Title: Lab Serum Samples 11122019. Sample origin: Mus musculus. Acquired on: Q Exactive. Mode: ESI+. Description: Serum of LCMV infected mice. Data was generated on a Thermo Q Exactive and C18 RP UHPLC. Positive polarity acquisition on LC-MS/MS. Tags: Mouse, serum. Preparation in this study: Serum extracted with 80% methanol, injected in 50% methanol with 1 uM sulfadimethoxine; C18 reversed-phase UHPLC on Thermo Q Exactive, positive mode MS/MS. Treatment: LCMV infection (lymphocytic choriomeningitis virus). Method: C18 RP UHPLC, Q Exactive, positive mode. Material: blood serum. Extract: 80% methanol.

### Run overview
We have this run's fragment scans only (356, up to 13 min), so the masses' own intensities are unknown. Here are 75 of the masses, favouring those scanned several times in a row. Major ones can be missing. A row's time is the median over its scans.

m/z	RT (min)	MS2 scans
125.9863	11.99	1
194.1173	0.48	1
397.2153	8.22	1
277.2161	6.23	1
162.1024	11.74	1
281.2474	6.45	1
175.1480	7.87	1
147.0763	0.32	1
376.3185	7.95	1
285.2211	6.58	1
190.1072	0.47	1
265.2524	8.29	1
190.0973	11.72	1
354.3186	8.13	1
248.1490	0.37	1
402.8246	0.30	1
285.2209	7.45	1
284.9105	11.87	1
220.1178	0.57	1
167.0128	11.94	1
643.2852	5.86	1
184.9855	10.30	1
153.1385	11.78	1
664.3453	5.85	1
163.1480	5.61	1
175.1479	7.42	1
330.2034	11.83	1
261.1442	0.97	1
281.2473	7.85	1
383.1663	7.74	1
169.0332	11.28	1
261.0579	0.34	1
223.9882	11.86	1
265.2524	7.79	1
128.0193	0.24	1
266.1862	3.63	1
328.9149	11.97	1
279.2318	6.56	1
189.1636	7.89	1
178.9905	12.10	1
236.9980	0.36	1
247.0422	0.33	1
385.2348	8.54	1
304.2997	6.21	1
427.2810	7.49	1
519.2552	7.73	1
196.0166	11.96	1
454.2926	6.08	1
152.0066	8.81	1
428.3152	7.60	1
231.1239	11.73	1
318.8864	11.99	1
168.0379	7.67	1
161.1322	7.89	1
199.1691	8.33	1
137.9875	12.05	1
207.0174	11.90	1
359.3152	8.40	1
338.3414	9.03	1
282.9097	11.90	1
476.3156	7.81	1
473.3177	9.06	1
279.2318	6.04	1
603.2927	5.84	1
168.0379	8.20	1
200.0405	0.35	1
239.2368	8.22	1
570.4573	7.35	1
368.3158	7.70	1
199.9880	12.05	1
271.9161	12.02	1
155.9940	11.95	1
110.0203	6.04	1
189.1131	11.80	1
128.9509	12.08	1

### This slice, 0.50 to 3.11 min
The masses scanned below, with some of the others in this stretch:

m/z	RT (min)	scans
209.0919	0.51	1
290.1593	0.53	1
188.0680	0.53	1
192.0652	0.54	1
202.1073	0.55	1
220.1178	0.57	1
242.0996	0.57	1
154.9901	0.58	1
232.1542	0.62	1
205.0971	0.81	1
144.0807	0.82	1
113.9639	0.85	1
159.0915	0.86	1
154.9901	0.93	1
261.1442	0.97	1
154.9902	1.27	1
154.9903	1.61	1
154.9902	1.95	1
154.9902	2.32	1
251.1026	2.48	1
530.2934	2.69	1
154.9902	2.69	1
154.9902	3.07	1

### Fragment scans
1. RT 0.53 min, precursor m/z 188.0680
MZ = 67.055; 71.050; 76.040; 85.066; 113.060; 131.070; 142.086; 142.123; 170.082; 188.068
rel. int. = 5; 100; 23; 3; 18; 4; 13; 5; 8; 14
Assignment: Fragments with one fitting formula: 113.060 C6H9O2+.

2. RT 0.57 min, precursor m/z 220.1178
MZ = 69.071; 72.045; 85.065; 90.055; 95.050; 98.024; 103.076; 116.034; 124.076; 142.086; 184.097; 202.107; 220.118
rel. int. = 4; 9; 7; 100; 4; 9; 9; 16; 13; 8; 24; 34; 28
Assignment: [M+H]+ of pantothenic acid (C9H17NO5); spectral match. CC(C)(CO)C(O)C(=O)NCCC(=O)O. Compound class: Organooxygen compounds.
Annotated peaks:
- 220.118 = C9H18NO5+ precursor
- 202.107 = C9H16NO4+ (H2O lost)
- 184.097 = C9H14NO3+ (2 H2O lost)
- 142.086 = C7H12NO2+ (C2H6O3 lost)
- 124.076 = C7H10NO+
- 116.034 = C4H6NO3+ (piece *C(=O)NCCC(=O)O)
- 103.076 = C5H11O2+ (piece *C(O)C(C)(C)CO)
- 98.024 = C4H4NO2+
- 95.050 = C6H7O+
- 90.055 = C3H8NO2+
- 85.065 = C5H9O+
- 72.045 = C3H6NO+
- 69.071 = C5H9+

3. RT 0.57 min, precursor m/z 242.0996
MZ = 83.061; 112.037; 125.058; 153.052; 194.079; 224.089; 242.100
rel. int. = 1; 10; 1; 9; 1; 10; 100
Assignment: Comes out with scan 2, and together they fit one molecule, C9H17NO5, as [M+H]+ there and [M+Na]+ here. [M+Na]+ of C9H17NO5, probably pantothenic acid, CC(C)(CO)C(O)C(=O)NCCC(=O)O. (p = 0.85).
Chance of each structure for C9H17NO5 [M+Na]+:
- pantothenic acid, CC(C)(CO)C(O)C(=O)NCCC(=O)O 85%
- not listed 15%
Annotated peaks:
- 242.100 = C9H17NNaO5+ precursor
- 224.089 = C9H15NNaO4+ (H2O lost)
- 194.079 = C8H13NNaO3+ (CH4O2 lost)
- 153.052 = C6H10NaO3+ (C3H7NO2 lost)
- 125.058 = C5H10NaO2+
- 112.037 = C3H7NNaO2+

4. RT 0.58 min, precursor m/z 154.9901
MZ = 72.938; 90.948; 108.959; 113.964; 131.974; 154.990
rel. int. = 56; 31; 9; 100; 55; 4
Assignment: Likely inorganic or metal-containing ion. (p = 0.80)

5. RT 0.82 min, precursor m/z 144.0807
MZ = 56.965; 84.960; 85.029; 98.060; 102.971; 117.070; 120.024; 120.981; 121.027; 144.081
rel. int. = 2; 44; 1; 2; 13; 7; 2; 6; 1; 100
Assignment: Best ion formula, uncertain: C10H10N+. Possibly formed in the source.

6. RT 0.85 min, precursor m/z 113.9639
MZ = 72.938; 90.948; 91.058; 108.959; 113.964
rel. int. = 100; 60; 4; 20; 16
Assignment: Probably not a sample metabolite as such: iron adduct ion, FeC2H4NO+. (p = 0.97)

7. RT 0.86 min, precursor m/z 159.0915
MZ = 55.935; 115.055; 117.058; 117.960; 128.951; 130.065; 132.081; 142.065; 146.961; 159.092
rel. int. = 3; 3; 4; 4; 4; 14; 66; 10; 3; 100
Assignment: Likely formula C10H10N2 ([M+H]+, ion C10H11N2+). (p = 0.80).
Chance of each structure for C10H10N2 [M+H]+:
- 1,2,3,4-tetrahydropyrrolo[2,3-b]indole, c1ccc2c3c([nH]c2c1)NCC3 15%
- not listed 85%
Annotated peaks:
- 159.092 = C10H11N2+ precursor
- 142.065 = C10H8N+ (NH3 lost)
- 132.081 = C9H10N+ (HCN lost)
- 130.065 = C9H8N+ (CH3N lost)
- 115.055 = C9H7+ (CH4N2 lost)

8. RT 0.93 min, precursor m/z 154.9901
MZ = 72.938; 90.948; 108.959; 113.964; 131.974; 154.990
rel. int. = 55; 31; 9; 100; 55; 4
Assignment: Likely inorganic or metal-containing ion. (p = 0.80)

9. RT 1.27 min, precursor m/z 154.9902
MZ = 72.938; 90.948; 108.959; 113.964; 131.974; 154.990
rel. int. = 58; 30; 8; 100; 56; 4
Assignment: Likely inorganic or metal-containing ion. (p = 0.80)

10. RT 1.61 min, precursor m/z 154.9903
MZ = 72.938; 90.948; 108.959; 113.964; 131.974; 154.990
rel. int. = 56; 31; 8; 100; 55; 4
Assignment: Likely inorganic or metal-containing ion. (p = 0.80)

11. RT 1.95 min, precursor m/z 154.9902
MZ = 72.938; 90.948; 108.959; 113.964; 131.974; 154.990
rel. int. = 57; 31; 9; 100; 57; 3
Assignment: Likely inorganic or metal-containing ion. (p = 0.80)

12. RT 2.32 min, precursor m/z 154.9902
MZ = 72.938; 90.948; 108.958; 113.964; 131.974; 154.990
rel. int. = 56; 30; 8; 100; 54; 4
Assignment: Likely inorganic or metal-containing ion. (p = 0.80)

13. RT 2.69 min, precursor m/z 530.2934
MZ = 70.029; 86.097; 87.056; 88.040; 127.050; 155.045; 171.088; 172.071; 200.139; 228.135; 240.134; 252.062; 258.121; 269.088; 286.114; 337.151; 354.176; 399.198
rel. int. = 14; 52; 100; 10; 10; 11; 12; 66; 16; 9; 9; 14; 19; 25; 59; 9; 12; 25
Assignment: Likely formula C22H39N7O8 ([M+H]+, ion C22H40N7O8+). (p = 1.00). Likely class: Polypeptides.
Annotated peaks:
- 337.151 = C15H21N4O5+
- 286.114 = C10H16N5O5+
- 269.088 = C10H13N4O5+
- 258.121 = C9H16N5O4+
- 252.062 = C10H10N3O5+
- 240.134 = C11H18N3O3+
- 228.135 = C10H18N3O3+
- 200.139 = C9H18N3O2+
- 172.071 = C6H10N3O3+
- 171.088 = C6H11N4O2+
- 155.045 = C6H7N2O3+
- 127.050 = C5H7N2O2+
- 88.040 = C3H6NO2+
- 87.056 = C3H7N2O+
- 86.097 = C5H12N+
- 70.029 = C3H4NO+

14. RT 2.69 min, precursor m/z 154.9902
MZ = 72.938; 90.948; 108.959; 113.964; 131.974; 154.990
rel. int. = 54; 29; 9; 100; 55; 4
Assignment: Likely inorganic or metal-containing ion. (p = 0.80)

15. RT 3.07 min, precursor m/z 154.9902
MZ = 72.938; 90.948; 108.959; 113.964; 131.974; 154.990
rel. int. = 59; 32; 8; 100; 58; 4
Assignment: Likely inorganic or metal-containing ion. (p = 0.80)

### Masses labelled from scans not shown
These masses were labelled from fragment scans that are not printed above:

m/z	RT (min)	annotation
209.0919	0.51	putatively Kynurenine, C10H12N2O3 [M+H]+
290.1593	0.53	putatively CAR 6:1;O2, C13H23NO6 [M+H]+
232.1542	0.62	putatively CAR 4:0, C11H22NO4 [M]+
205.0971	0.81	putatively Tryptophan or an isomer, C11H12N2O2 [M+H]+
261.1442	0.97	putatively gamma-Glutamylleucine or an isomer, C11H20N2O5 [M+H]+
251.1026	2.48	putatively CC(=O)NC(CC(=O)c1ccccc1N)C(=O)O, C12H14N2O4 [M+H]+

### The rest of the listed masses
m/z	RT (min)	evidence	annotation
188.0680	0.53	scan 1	unlabelled
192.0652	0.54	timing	probably [M+H-NH3]+ of the molecule that gives 209.0919 (putatively Kynurenine)
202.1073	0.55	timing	probably [M+H-H2O]+ of the molecule that gives 220.1178 (putatively pantothenic acid)
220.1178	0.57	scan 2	putatively pantothenic acid, C9H17NO5 [M+H]+
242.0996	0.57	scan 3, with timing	probably [M+Na]+ of the molecule that gives 220.1178 (putatively pantothenic acid)
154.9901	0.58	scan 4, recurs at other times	probably an inorganic or metal-containing ion (perhaps background, or a peak's tail)
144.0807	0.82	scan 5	tentatively C10H10N+
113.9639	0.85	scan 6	probably an iron adduct ion
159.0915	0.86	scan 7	probably C10H10N2 [M+H]+
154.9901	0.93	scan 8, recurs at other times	probably an inorganic or metal-containing ion (perhaps background, or a peak's tail)
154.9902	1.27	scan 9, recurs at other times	probably an inorganic or metal-containing ion (perhaps background, or a peak's tail)
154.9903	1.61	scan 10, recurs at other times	probably an inorganic or metal-containing ion (perhaps background, or a peak's tail)
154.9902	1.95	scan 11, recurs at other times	probably an inorganic or metal-containing ion (perhaps background, or a peak's tail)
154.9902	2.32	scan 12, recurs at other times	probably an inorganic or metal-containing ion (perhaps background, or a peak's tail)
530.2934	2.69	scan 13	probably C22H39N7O8 [M+H]+
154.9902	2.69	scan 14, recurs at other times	probably an inorganic or metal-containing ion (perhaps background, or a peak's tail)
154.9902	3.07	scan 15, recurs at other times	probably an inorganic or metal-containing ion (perhaps background, or a peak's tail)

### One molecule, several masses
- At 0.51 min, 2 masses probably come from one molecule, putatively Kynurenine (C10H12N2O3): 209.0919 [M+H]+ and 192.0652 [M+H-NH3]+.
- At 0.57 min, 3 masses probably come from one molecule, putatively pantothenic acid (C9H17NO5): 220.1178 [M+H]+, 242.0996 [M+Na]+ and 202.1073 [M+H-H2O]+.